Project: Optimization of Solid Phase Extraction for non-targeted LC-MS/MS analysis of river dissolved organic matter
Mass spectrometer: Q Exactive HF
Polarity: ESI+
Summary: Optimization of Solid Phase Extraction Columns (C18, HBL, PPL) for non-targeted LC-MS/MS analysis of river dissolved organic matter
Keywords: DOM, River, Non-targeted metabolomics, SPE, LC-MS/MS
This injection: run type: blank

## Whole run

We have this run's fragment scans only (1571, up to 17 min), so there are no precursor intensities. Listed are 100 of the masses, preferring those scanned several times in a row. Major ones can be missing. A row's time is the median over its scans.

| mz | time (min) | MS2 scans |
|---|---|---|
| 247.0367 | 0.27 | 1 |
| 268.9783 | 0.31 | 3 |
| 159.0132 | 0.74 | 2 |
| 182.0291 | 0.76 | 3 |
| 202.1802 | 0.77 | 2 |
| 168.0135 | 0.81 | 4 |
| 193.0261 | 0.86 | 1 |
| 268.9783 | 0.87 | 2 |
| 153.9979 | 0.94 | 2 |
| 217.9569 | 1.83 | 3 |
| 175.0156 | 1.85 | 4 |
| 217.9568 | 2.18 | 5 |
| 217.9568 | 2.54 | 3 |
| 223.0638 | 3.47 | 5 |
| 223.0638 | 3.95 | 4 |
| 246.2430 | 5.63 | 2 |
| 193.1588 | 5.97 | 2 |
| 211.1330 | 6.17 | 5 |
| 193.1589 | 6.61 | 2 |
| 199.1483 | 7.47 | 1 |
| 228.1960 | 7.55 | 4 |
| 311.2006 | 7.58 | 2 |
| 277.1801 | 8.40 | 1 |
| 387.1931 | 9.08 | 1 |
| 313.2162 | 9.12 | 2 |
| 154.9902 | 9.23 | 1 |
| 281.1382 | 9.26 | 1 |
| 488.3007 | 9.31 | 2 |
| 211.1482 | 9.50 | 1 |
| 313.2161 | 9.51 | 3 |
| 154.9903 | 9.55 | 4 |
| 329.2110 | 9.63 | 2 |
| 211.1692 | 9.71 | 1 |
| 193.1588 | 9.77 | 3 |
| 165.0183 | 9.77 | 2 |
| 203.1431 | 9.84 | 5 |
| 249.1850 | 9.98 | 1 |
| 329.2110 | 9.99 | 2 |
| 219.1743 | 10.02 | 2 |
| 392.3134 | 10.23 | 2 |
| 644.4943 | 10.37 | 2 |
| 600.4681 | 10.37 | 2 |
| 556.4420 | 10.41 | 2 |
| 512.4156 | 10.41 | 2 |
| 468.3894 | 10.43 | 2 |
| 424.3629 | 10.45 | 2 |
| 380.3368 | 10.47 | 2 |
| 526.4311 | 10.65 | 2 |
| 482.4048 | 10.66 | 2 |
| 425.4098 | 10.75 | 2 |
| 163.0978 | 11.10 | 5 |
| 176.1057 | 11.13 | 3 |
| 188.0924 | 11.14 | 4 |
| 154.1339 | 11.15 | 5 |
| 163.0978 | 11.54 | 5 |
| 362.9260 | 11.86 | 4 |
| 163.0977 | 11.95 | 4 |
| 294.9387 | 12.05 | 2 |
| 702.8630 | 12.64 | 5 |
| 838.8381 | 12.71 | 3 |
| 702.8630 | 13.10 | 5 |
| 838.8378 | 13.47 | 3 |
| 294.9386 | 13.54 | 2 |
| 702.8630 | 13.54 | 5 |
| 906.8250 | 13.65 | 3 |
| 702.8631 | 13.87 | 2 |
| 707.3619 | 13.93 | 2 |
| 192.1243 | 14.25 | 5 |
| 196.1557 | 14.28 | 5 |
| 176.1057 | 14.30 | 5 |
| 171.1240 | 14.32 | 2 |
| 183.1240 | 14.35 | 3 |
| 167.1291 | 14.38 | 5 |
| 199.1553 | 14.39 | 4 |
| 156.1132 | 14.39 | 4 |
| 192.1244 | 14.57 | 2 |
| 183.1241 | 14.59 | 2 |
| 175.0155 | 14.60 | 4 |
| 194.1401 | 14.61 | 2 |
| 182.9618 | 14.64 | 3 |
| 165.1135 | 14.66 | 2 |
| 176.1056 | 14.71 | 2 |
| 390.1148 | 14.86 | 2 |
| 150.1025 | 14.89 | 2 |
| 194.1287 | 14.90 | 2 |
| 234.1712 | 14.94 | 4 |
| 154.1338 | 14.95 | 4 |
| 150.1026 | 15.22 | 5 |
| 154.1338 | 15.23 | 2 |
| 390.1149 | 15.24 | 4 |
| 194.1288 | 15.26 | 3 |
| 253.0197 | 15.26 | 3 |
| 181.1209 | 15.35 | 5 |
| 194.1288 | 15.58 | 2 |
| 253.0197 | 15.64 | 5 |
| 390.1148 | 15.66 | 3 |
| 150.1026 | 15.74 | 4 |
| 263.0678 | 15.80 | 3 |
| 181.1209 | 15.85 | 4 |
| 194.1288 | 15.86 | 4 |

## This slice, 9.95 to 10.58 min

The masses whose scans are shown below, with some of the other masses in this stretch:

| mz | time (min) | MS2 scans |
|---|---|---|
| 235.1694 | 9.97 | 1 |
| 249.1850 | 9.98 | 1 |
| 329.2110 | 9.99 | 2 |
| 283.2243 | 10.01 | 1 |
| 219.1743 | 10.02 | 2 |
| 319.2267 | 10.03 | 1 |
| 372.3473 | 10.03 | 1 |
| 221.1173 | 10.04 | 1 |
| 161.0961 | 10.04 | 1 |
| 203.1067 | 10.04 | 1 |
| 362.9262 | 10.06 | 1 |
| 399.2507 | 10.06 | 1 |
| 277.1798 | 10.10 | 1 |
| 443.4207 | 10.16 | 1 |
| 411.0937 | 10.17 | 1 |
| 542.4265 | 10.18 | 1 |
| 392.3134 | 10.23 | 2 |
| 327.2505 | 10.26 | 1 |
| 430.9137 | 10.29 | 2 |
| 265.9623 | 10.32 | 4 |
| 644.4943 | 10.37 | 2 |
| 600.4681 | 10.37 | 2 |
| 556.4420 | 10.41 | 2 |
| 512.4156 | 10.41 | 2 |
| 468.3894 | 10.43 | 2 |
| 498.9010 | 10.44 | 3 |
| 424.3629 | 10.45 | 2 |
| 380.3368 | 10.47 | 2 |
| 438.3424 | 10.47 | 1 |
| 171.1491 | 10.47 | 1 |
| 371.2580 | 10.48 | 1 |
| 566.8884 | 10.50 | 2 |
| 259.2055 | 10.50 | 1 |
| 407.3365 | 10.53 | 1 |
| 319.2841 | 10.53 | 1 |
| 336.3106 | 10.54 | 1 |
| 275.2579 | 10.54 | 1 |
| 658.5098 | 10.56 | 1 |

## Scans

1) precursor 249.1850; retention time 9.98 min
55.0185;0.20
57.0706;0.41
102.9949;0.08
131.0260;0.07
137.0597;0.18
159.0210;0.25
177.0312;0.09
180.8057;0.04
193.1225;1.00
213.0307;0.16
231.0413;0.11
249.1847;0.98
Tentatively 3',5'-Bis(tert-butyl)-4'-hydroxyacetophenone, CC(=O)c1cc(C(C)(C)C)c(O)c(C(C)(C)C)c1 or a related isomer (C16H24O2, [M+H]+). Confidence 0.59.
Fragment ions:
  249.1847 = C16H25O2+ (precursor)
  193.1225 = C12H17O2+ loss of C4H8
  137.0597 = C8H9O2+ loss of C8H16
  57.0706 = C4H9+ loss of C12H16O2
  55.0185 = C3H3O+ loss of C13H22O
Chance of each structure for C16H24O2 [M+H]+:
  3',5'-Bis(tert-butyl)-4'-hydroxyacetophenone, CC(=O)c1cc(C(C)(C)C)c(O)c(C(C)(C)C)c1: 44%
  3,5-ditert-butyl-2-methoxybenzaldehyde, COc1c(C=O)cc(C(C)(C)C)cc1C(C)(C)C: 4%
  none of these: 52%

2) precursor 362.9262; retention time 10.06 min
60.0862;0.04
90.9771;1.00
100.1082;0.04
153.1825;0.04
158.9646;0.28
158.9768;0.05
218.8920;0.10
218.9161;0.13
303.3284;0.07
Likely salt cluster ion. Confidence 0.65.

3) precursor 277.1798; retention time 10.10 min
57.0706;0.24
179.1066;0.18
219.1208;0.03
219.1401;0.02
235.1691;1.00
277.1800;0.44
Tentatively (2,6-ditert-butyl-4-formylphenyl) acetate, CC(=O)Oc1c(C(C)(C)C)cc(C=O)cc1C(C)(C)C or a related isomer (C17H24O3, [M+H]+). Confidence 0.51.
Fragment ions:
  277.1800 = C17H25O3+ (precursor)
  235.1691 = C15H23O2+ loss of C2H2O
  179.1066 = C11H15O2+ loss of C6H10O
  57.0706 = C4H9+
Chance of each structure for C17H24O3 [M+H]+:
  (2,6-ditert-butyl-4-formylphenyl) acetate, CC(=O)Oc1c(C(C)(C)C)cc(C=O)cc1C(C)(C)C: 21%
  (2,4-ditert-butyl-6-formylphenyl) acetate, CC(=O)Oc1c(C=O)cc(C(C)(C)C)cc1C(C)(C)C: 5%
  (3,6-ditert-butyl-2-formylphenyl) acetate, CC(=O)Oc1c(C(C)(C)C)ccc(C(C)(C)C)c1C=O: 3%
  CC(=O)OC=C1C=C(C(C)(C)C)C(=O)C(C(C)(C)C)=C1: 3%
  none of these: 68%

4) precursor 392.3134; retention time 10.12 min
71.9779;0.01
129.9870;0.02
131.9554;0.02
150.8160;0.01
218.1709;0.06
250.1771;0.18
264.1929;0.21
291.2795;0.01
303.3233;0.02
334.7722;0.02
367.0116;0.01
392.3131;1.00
Tentative composition C22H43NNaO3+. This scan alone may not settle the call.

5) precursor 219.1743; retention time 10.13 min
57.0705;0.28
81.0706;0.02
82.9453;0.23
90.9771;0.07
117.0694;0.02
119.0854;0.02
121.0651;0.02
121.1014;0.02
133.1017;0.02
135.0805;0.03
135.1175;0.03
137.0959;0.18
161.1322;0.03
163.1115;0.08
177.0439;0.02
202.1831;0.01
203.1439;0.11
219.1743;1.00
The ion is C15H23O+. Confidence 0.98.
Fragment ions:
  219.1743 = C15H23O+ (precursor)
  203.1439 = C14H19O+ loss of CH4
  163.1115 = C11H15O+ loss of C4H8
  161.1322 = C12H17+ loss of C3H6O
  137.0959 = C9H13O+ loss of C6H10
  135.1175 = C10H15+ loss of C5H8O
  135.0805 = C9H11O+ loss of C6H12
  133.1017 = C10H13+ loss of C5H10O
  121.1014 = C9H13+ loss of C6H10O
  121.0651 = C8H9O+ loss of C7H14
  119.0854 = C9H11+ loss of C6H12O
  117.0694 = C9H9+ loss of C6H14O
  81.0706 = C6H9+ loss of C9H14O
  57.0705 = C4H9+ loss of C11H14O

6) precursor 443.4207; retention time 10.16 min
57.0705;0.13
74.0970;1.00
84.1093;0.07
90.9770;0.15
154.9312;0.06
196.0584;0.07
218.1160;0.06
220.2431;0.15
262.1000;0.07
By mass alone: 74.0970 C4H12N+, 57.0705 C4H9+. Tentative formulas, best first: C26H55N2O3+, score 0.42. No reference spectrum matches.

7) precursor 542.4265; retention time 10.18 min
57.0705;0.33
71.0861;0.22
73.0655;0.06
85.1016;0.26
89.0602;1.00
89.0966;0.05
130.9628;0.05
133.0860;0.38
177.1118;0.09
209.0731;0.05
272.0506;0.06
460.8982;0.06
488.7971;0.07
Tentatively CCCCCCCCCCCOCCOCCOCCOCCOCCOCCOCCOCCO or a related isomer (C27H56O9, [M+NH4]+). Confidence 0.59.
Fragment ions:
  177.1118 = C8H17O4+
  133.0860 = C6H13O3+
  89.0966 = C5H13O+
  89.0602 = C4H9O2+
  85.1016 = C6H13+
  73.0655 = C4H9O+
  71.0861 = C5H11+
  57.0705 = C4H9+

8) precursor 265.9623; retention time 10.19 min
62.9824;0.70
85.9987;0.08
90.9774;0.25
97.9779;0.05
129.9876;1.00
Likely inorganic or metal-containing ion. Confidence 0.80.

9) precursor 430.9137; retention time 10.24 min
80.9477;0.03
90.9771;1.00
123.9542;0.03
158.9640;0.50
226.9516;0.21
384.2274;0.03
Likely salt cluster ion. Confidence 0.84.

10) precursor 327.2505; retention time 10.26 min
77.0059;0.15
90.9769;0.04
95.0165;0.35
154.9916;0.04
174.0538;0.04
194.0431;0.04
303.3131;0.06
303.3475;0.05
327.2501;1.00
The ion is C17H36NaO4+. This ion alone may not settle the call.

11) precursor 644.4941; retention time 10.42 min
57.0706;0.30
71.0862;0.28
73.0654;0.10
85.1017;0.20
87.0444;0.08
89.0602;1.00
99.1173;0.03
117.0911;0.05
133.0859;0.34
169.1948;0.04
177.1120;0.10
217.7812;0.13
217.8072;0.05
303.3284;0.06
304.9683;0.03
Tentatively CCCCCCCCCCCCOCCOCCOCCOCCOCCOCCOCCOCCOCCOCCO or a related isomer (C32H66O11, [M+NH4]+). Confidence 0.52. Class: Organooxygen compounds.
Fragment ions:
  177.1120 = C8H17O4+
  133.0859 = C6H13O3+
  117.0911 = C6H13O2+
  89.0602 = C4H9O2+
  87.0444 = C4H7O2+
  85.1017 = C6H13+
  73.0654 = C4H9O+
  71.0862 = C5H11+
  57.0706 = C4H9+

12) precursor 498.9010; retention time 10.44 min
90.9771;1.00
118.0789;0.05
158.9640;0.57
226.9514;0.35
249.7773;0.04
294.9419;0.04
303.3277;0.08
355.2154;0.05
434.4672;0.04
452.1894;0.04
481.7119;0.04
Likely salt cluster ion. Confidence 0.96.

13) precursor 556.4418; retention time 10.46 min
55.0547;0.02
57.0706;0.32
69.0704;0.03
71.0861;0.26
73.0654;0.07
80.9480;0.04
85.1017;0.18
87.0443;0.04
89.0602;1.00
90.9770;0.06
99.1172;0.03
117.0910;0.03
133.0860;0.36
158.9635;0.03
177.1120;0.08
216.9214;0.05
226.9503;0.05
Likely Octaethylene glycol monododecyl ether, CCCCCCCCCCCCOCCOCCOCCOCCOCCOCCOCCOCCO or a close isomer (C28H58O9, [M+NH4]+). Confidence 0.74.
Fragment ions:
  177.1120 = C8H17O4+
  133.0860 = C6H13O3+
  89.0602 = C4H9O2+
  85.1017 = C6H13+
  73.0654 = C4H9O+
  71.0861 = C5H11+
  57.0706 = C4H9+

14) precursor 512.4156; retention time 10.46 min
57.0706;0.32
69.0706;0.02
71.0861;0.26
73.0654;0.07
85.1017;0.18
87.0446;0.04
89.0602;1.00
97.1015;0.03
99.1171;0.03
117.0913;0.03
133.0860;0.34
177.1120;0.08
Tentatively Dodecylheptaglycol, CCCCCCCCCCCCOCCOCCOCCOCCOCCOCCOCCO or a related isomer (C26H54O8, [M+NH4]+). Confidence 0.54.
Fragment ions:
  177.1120 = C8H17O4+
  133.0860 = C6H13O3+
  89.0602 = C4H9O2+
  85.1017 = C6H13+
  73.0654 = C4H9O+
  71.0861 = C5H11+
  57.0706 = C4H9+

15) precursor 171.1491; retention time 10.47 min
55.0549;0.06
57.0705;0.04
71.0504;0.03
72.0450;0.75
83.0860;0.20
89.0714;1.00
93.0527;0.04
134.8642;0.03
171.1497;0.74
Ion C9H19N2O+, likely [M+H]+ of C9H18N2O; structure open. Confidence 0.90.
Fragment ions:
  171.1497 = C9H19N2O+ (precursor)
  89.0714 = C3H9N2O+ loss of C6H10
  83.0860 = C6H11+ loss of C3H8N2O
  72.0450 = C3H6NO+ loss of C6H13N
  57.0705 = C4H9+ loss of C5H10N2O
  55.0549 = C4H7+ loss of C5H12N2O
Chance of each structure for C9H18N2O [M+H]+:
  3-Cyclohexyl-1,1-dimethylurea, CN(C)C(=O)NC1CCCCC1: 24%
  none of these: 76%

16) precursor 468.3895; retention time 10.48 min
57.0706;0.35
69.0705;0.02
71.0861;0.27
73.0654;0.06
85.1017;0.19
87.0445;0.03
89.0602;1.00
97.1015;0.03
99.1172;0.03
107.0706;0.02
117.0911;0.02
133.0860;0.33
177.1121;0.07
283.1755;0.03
Tentatively Hexaethylene glycol monododecyl ether, CCCCCCCCCCCCOCCOCCOCCOCCOCCOCCO or a related isomer (C24H50O7, [M+NH4]+). Confidence 0.57.
Fragment ions:
  85.1017 = C6H13+
  73.0654 = C4H9O+
  71.0861 = C5H11+
  57.0706 = C4H9+

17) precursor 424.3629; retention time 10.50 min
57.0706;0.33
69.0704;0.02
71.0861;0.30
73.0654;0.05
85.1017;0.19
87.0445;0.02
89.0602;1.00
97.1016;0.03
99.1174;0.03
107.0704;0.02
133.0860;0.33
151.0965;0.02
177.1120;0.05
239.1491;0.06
Tentatively Laureth-5, CCCCCCCCCCCCOCCOCCOCCOCCOCCO or a related isomer (C22H46O6, [M+NH4]+). Confidence 0.69.
Fragment ions:
  239.1491 = C10H23O6+ loss of C12H27N
  85.1017 = C6H13+
  73.0654 = C4H9O+
  71.0861 = C5H11+
  57.0706 = C4H9+

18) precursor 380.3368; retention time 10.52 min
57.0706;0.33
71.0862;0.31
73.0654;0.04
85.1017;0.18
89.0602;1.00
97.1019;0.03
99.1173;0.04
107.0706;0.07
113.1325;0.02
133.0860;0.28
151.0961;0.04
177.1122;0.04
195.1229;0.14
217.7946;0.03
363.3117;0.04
Likely 3,6,9,12-Tetraoxatetracosan-1-ol, CCCCCCCCCCCCOCCOCCOCCOCCO or a close isomer (C20H42O5, [M+NH4]+). Confidence 0.81. Class: Organooxygen compounds.
Fragment ions:
  195.1229 = C8H19O5+ loss of C12H27N
  107.0706 = C4H11O3+
  85.1017 = C6H13+
  71.0862 = C5H11+
  57.0706 = C4H9+

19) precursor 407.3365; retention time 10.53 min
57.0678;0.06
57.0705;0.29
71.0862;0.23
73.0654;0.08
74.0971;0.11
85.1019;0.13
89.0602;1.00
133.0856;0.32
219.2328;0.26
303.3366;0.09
Elutes with scan 17, and the two masses fit one molecule, C22H46O6, as [M+NH4]+ there and [M+H]+ here. Likely Laureth-5, CCCCCCCCCCCCOCCOCCOCCOCCOCCO or a close isomer (C22H46O6, [M+H]+). Confidence 0.85.
Fragment ions:
  85.1019 = C6H13+
  73.0654 = C4H9O+
  71.0862 = C5H11+
  57.0705 = C4H9+

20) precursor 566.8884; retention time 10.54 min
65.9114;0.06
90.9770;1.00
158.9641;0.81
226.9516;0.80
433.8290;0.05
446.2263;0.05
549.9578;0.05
Likely salt cluster ion. Confidence 0.80.

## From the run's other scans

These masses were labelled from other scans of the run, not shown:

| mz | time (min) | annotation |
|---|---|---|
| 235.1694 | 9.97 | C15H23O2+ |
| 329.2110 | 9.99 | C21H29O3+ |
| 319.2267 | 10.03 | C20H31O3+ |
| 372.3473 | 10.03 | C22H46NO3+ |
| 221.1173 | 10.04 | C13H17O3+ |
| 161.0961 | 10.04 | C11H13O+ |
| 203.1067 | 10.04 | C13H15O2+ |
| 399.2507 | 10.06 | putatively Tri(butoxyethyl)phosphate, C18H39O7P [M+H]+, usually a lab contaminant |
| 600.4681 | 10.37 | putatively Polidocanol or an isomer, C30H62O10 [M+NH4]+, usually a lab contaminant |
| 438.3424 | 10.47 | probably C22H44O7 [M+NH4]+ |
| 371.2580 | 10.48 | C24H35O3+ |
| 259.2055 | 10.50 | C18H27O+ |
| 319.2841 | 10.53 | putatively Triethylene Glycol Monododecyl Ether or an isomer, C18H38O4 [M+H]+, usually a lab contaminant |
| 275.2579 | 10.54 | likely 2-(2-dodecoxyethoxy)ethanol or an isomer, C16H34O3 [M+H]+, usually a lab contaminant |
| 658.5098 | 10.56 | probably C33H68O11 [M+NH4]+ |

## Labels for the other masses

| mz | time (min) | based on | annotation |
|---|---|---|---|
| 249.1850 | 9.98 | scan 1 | tentatively 3',5'-Bis(tert-butyl)-4'-hydroxyacetophenone or an isomer, C16H24O2 [M+H]+, usually a lab contaminant |
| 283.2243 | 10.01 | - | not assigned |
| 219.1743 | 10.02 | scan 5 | C15H23O+ |
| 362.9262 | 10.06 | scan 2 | probably a salt cluster ion |
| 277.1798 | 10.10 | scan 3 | tentatively (2,6-ditert-butyl-4-formylphenyl) acetate or an isomer, C17H24O3 [M+H]+, usually a lab contaminant |
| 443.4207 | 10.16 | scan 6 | not assigned |
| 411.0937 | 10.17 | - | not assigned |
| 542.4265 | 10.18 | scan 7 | tentatively CCCCCCCCCCCOCCOCCOCCOCCOCCOCCOCCOCCO or an isomer, C27H56O9 [M+NH4]+, usually a lab contaminant |
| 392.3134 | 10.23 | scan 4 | tentatively C22H43NNaO3+ |
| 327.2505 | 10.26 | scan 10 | probably C17H36NaO4+ |
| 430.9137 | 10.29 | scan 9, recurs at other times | probably a salt cluster ion (perhaps background, or a peak's tail) |
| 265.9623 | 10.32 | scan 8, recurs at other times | probably an inorganic or metal-containing ion (perhaps background, or a peak's tail) |
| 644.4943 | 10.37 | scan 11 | tentatively CCCCCCCCCCCCOCCOCCOCCOCCOCCOCCOCCOCCOCCOCCO or an isomer, C32H66O11 [M+NH4]+, usually a lab contaminant |
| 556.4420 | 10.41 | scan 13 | likely Octaethylene glycol monododecyl ether or an isomer, C28H58O9 [M+NH4]+, usually a lab contaminant |
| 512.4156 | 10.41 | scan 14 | tentatively Dodecylheptaglycol or an isomer, C26H54O8 [M+NH4]+, usually a lab contaminant |
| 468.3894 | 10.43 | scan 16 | tentatively Hexaethylene glycol monododecyl ether or an isomer, C24H50O7 [M+NH4]+, usually a lab contaminant |
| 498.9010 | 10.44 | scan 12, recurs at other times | probably a salt cluster ion (perhaps background, or a peak's tail) |
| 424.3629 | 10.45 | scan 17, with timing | probably [M+NH4]+ of the molecule that gives 407.3365 (likely Laureth-5 or an isomer), usually a lab contaminant |
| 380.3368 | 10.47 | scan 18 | likely 3,6,9,12-Tetraoxatetracosan-1-ol or an isomer, C20H42O5 [M+NH4]+, usually a lab contaminant |
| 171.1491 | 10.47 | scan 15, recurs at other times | probably C9H18N2O [M+H]+ (perhaps background, or a peak's tail) |
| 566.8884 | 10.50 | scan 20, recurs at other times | probably a salt cluster ion (perhaps background, or a peak's tail) |
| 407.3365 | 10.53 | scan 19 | likely Laureth-5 or an isomer, C22H46O6 [M+H]+, usually a lab contaminant |
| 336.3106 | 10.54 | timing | probably [M+NH4]+ of the molecule that gives 319.2841 (putatively Triethylene Glycol Monododecyl Ether or an isomer), usually a lab contaminant |

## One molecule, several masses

- At 10.53 min, 2 masses probably come from one molecule, likely Laureth-5 or an isomer (C22H46O6), usually a lab contaminant: 407.3365 [M+H]+ and 424.3629 [M+NH4]+.
- At 10.53 min, 2 masses probably come from one molecule, putatively Triethylene Glycol Monododecyl Ether or an isomer (C18H38O4), usually a lab contaminant: 319.2841 [M+H]+ and 336.3106 [M+NH4]+.